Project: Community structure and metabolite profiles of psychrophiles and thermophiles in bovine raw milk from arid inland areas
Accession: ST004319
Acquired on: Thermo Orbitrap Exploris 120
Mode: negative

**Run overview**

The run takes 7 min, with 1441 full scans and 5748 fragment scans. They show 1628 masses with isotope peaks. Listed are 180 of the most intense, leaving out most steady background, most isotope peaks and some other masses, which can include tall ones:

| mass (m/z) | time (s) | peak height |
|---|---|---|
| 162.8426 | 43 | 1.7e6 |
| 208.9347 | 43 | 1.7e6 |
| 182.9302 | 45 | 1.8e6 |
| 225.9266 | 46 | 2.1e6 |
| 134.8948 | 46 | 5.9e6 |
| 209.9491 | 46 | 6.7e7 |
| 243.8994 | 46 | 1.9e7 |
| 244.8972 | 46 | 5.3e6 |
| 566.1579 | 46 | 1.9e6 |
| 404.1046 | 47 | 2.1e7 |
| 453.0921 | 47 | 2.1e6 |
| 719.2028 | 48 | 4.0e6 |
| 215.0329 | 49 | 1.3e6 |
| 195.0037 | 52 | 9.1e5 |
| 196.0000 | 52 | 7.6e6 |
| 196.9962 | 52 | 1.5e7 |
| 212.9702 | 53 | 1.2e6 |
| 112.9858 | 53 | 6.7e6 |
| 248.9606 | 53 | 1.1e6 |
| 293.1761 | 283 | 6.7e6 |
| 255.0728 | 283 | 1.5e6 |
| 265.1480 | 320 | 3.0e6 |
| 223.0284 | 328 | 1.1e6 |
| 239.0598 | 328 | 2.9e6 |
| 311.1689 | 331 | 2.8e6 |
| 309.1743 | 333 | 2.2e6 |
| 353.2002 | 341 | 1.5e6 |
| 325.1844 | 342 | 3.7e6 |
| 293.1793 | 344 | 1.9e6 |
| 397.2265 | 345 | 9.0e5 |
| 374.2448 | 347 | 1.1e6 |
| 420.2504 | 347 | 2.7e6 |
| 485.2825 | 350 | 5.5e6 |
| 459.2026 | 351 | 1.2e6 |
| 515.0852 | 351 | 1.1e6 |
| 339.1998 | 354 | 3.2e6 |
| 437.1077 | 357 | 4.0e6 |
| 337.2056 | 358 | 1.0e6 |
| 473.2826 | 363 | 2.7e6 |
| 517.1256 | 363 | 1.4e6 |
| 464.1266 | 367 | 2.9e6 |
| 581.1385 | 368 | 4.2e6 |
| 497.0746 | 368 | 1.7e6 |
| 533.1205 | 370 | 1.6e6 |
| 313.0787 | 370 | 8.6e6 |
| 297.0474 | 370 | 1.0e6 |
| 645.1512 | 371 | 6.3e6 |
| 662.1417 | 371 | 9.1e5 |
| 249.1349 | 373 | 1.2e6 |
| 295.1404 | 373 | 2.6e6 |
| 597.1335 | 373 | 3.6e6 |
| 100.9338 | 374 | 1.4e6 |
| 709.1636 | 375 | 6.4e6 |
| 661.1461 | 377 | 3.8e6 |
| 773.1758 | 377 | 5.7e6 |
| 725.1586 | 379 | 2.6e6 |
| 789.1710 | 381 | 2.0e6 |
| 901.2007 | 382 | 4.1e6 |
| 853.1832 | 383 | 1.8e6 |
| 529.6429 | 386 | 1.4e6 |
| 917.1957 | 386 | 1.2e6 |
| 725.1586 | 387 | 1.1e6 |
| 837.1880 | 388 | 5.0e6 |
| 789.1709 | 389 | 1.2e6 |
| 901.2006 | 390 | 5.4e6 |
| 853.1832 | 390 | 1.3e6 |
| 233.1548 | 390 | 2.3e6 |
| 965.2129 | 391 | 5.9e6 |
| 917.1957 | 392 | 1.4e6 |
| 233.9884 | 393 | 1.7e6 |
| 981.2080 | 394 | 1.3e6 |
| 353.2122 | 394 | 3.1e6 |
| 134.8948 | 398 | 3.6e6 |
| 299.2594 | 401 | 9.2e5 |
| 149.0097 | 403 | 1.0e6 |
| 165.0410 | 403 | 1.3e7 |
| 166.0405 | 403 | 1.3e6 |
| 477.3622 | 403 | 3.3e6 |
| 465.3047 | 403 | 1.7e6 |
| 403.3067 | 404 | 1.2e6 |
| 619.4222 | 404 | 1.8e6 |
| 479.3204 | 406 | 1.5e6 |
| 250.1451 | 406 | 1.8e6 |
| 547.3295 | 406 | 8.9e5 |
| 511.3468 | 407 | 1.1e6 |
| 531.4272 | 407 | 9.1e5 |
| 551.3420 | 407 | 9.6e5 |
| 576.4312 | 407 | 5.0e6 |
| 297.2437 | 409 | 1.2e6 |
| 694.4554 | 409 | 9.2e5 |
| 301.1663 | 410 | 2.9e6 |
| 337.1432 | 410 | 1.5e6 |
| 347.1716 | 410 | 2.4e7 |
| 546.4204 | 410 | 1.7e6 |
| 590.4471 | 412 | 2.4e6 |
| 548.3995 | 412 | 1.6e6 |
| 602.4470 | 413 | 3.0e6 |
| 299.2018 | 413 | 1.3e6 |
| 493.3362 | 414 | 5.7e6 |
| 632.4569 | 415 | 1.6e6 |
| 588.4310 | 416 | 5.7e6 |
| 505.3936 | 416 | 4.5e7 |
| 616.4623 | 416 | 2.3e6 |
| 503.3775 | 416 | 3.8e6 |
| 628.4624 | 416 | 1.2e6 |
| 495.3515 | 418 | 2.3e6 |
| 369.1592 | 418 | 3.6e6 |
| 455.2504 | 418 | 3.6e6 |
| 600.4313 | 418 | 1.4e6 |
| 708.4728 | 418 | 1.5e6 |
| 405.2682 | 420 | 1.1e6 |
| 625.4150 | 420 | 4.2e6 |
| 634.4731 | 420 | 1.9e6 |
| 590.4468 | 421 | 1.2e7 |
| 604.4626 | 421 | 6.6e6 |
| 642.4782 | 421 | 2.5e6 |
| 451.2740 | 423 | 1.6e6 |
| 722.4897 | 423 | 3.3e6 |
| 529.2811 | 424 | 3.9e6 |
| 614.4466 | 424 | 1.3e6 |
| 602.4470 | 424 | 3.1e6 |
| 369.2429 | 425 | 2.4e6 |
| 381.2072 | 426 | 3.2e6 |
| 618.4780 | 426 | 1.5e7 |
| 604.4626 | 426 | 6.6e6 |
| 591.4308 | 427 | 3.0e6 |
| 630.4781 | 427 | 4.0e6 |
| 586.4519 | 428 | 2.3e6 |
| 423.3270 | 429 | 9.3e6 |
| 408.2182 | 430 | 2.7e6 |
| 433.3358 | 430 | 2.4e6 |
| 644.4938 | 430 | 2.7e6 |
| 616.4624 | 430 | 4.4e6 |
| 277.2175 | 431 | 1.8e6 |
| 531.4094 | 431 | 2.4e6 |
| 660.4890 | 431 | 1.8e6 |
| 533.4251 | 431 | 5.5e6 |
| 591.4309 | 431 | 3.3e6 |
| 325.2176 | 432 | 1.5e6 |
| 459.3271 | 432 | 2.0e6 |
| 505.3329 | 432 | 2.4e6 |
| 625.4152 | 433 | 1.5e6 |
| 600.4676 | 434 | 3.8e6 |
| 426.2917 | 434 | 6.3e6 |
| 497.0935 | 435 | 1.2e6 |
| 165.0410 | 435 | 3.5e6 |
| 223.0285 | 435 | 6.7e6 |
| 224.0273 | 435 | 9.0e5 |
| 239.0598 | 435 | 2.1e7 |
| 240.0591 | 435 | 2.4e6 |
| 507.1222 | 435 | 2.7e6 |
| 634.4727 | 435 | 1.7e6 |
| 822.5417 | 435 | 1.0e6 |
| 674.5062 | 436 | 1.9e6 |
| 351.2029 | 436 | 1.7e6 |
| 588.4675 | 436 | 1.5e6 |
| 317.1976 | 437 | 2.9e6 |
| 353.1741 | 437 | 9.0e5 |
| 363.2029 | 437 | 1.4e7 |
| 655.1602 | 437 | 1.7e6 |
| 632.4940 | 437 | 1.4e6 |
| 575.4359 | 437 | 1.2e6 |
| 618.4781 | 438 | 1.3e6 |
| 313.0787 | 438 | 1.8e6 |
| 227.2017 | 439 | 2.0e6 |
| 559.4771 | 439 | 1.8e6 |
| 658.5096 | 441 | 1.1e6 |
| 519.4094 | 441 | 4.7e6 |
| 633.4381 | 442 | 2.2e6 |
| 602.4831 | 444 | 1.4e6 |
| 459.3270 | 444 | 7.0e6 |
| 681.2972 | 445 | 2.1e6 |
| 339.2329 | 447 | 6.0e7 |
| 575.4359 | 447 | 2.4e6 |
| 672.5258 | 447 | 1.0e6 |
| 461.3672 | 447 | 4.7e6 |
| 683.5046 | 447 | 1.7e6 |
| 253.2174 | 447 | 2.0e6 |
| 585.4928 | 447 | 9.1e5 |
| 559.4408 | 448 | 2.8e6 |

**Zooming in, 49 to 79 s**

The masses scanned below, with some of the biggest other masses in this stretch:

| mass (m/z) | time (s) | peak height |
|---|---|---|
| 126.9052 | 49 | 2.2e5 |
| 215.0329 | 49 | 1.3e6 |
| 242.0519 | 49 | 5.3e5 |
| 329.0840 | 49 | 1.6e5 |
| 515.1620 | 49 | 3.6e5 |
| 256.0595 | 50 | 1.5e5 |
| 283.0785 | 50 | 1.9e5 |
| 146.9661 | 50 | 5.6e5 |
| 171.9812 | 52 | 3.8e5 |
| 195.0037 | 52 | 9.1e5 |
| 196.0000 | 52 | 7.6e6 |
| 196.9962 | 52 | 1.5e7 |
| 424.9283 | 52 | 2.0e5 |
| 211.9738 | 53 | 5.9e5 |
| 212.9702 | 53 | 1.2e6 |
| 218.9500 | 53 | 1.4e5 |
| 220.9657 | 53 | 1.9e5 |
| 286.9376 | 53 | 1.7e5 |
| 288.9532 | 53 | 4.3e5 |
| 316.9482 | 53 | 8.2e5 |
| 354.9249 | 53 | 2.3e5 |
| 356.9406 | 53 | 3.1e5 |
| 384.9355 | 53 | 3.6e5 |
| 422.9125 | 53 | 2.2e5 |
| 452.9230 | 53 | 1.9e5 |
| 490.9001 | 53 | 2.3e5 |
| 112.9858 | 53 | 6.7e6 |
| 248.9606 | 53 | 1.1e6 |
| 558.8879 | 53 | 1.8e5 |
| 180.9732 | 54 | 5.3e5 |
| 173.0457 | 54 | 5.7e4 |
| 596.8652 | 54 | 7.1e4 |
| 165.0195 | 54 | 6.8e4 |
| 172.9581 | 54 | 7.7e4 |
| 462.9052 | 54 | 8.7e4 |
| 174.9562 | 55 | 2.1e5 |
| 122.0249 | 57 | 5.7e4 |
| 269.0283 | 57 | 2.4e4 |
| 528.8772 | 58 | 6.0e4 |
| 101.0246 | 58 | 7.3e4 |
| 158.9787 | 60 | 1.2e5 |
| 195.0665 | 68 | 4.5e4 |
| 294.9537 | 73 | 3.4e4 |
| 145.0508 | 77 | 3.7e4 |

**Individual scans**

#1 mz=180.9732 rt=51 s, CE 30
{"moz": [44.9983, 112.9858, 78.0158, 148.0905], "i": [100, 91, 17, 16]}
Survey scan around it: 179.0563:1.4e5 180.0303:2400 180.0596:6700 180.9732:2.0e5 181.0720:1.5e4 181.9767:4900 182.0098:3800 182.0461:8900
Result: [M-H+HCOONa]- of C2HF3O2, probably Trifluoroacetic acid, O=C(O)C(F)(F)F. Class: Carboxylic acids and derivatives. Another ion of the same compound would help confirm this.
Peak formulas, by exact mass:
- m/z 112.9858 C2F3O2- (CHNaO2 lost)
- m/z 44.9983 CHO2-

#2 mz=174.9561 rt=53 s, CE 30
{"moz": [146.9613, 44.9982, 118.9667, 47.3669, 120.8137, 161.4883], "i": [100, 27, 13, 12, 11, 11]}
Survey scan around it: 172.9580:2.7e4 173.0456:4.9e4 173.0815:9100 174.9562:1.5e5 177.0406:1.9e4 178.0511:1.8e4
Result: Reads as inorganic or metal-containing ion.

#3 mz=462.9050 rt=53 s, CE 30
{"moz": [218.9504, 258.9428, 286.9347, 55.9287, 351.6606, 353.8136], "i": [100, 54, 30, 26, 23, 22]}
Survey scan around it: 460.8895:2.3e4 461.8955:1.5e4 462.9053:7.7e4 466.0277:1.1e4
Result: Reads as inorganic or metal-containing ion.

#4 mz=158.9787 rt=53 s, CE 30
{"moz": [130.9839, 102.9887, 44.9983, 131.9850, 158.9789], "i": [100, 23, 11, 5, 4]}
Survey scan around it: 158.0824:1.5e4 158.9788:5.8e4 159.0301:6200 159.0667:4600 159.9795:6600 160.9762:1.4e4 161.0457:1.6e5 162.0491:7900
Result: Probably not a sample metabolite as such: magnesium adduct ion, MgC3H3O6-.

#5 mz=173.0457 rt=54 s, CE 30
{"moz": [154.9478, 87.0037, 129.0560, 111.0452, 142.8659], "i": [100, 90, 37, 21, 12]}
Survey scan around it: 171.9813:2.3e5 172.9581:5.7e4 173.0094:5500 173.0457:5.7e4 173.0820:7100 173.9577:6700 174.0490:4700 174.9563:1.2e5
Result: C7H9O5-; most likely C7H10O5 as [M-H]-. No structure assigned. Much of the strong signal is not assigned to this ion. The spectrum may be mixed.

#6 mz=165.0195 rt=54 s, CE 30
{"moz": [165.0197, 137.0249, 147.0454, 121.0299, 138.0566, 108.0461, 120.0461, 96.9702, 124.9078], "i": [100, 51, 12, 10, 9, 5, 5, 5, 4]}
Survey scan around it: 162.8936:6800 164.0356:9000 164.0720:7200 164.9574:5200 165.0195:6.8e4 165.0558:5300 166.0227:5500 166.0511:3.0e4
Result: Ion formula C8H5O4-; adduct and structure open.
Possible structures for C8H6O4 [M-H]- (probability):
- O=C1COc2c1ccc(O)c2O, p=0.20
- 5,6-dihydroxy-1-benzofuran-3-one, O=C1COc2cc(O)c(O)cc21, p=0.10
- not listed, p=0.70
Peak formulas, by exact mass:
- m/z 165.0197 precursor
- m/z 137.0249 C7H5O3- (CO lost)
- m/z 121.0299 C7H5O2- (CO2 lost)

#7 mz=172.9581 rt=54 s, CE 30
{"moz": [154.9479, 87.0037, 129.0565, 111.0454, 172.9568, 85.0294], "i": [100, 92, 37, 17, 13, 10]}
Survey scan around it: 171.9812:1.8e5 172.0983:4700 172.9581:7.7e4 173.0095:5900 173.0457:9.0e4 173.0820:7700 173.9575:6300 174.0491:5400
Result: Best ion formula, uncertain: C2H5O5S2-. Another ion of the same compound would help confirm this. Much of the strong signal is not assigned to this ion. The spectrum may be mixed.

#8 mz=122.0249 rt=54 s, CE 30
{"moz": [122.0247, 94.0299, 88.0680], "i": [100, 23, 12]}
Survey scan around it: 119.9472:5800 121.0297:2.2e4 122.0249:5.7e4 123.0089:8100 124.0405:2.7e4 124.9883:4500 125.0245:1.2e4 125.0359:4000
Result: C6H4NO2-; most likely C6H5NO2 as [M-H]-. No structure assigned. This scan alone may not settle the call.
Possible structures for C6H5NO2 [M-H]- (probability):
- 5-iminocyclohex-3-ene-1,2-dione, N=C1C=CC(=O)C(=O)C1, p=0.14
- 5-hydroxypyridine-2-carbaldehyde, O=Cc1ccc(O)cn1, p=0.04
- not listed, p=0.82
Peak formulas, by exact mass:
- m/z 122.0247 precursor
- m/z 94.0299 C5H4NO- (CO lost)

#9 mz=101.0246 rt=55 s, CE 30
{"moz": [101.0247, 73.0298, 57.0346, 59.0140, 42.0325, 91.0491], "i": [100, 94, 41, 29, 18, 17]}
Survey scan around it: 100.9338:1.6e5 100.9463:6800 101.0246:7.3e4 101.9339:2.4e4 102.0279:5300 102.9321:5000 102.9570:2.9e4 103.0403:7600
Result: Ion formula C4H5O3-; adduct and structure open.
Peak formulas, by exact mass:
- m/z 101.0247 precursor
- m/z 73.0298 C3H5O2- (CO lost)
- m/z 59.0140 C2H3O2- (C2H2O lost)
- m/z 57.0346 C3H5O- (CO2 lost)

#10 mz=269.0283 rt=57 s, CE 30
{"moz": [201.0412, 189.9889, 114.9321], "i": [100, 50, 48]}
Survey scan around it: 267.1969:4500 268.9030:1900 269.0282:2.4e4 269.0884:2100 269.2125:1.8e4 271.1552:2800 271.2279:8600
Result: Ion formula C9H10NaO8-; adduct and structure open. Another ion of the same compound would help confirm this.
Peak formulas, by exact mass:
- m/z 201.0412 C8H9O6- (CHNaO2 lost)

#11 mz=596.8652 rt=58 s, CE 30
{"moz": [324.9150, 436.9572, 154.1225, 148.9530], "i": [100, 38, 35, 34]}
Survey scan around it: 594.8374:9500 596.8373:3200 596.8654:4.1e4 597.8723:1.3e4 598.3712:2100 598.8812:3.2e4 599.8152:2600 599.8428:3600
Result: Reads as inorganic or metal-containing ion.

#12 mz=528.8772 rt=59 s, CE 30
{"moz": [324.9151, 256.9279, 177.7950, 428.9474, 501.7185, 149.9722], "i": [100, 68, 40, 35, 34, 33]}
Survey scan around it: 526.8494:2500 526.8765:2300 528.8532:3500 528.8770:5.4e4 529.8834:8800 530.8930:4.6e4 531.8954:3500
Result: Reads as inorganic or metal-containing ion.

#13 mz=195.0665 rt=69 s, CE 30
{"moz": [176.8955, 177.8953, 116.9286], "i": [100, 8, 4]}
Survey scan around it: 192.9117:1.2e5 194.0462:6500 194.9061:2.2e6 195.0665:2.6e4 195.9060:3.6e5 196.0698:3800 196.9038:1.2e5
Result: Best ion formula, uncertain: C10H11O4-. The spectrum may be mixed.

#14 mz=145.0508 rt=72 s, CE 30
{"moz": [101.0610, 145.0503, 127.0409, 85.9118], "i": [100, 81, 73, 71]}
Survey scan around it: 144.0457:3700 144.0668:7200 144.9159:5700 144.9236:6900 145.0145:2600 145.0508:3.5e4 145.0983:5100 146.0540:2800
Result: Ion formula C6H9O4-; adduct and structure open.
Peak formulas, by exact mass:
- m/z 145.0503 precursor
- m/z 127.0409 C6H7O3- (H2O lost)
- m/z 101.0610 C5H9O2- (CO2 lost)

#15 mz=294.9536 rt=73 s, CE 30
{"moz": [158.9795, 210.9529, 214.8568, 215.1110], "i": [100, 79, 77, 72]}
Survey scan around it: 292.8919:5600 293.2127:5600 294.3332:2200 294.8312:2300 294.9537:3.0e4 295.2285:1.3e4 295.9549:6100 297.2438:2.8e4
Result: Reads as inorganic or metal-containing ion.

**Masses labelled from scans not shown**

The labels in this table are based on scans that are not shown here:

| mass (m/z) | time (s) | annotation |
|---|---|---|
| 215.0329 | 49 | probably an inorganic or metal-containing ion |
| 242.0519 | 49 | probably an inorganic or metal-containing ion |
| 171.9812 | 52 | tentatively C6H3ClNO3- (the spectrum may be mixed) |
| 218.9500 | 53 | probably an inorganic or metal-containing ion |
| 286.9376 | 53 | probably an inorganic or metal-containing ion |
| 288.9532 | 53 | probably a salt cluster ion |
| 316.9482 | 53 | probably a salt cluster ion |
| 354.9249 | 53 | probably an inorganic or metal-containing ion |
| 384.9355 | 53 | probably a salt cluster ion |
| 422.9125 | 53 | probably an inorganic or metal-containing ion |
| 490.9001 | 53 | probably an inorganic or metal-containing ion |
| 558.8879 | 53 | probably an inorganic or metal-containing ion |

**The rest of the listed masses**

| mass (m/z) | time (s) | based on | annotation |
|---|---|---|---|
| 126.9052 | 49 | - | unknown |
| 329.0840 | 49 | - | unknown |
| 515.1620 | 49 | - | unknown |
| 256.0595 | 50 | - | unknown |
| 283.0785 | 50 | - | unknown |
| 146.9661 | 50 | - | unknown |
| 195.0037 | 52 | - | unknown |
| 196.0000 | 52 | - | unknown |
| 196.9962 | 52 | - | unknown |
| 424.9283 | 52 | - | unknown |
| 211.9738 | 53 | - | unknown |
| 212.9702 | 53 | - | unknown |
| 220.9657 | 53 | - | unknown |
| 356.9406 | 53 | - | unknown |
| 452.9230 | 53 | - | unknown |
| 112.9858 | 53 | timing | probably [M-H]- of the molecule that gives 180.9732 (likely Trifluoroacetic acid), usually a lab contaminant |
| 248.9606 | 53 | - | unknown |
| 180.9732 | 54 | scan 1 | likely Trifluoroacetic acid, C2HF3O2 [M-H+HCOONa]-, usually a lab contaminant |
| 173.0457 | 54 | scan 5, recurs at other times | probably C7H10O5 [M-H]- (the spectrum may be mixed) (perhaps background, or a peak's tail) |
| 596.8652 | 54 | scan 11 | probably an inorganic or metal-containing ion |
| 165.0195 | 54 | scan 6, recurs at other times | C8H5O4- (perhaps background, or a peak's tail) |
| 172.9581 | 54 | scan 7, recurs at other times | tentatively C2H5O5S2- (the spectrum may be mixed) (perhaps background, or a peak's tail) |
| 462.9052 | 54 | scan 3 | probably an inorganic or metal-containing ion |
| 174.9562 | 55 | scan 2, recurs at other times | probably an inorganic or metal-containing ion (perhaps background, or a peak's tail) |
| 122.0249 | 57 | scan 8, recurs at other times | probably C6H5NO2 [M-H]- (perhaps background, or a peak's tail) |
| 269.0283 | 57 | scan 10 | probably C9H10NaO8- |
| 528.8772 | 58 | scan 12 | probably an inorganic or metal-containing ion |
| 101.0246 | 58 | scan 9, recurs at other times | C4H5O3- (perhaps background, or a peak's tail) |
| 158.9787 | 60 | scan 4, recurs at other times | probably a magnesium adduct ion (perhaps background, or a peak's tail) |
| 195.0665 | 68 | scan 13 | tentatively C10H11O4- (the spectrum may be mixed) |
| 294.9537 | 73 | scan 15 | probably an inorganic or metal-containing ion |
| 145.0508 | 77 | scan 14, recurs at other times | C6H9O4- (perhaps background, or a peak's tail) |

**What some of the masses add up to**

- At 54 s, 2 masses probably come from one molecule, likely Trifluoroacetic acid (C2HF3O2), usually a lab contaminant: 180.9732 [M-H+HCOONa]- and 112.9858 [M-H]-.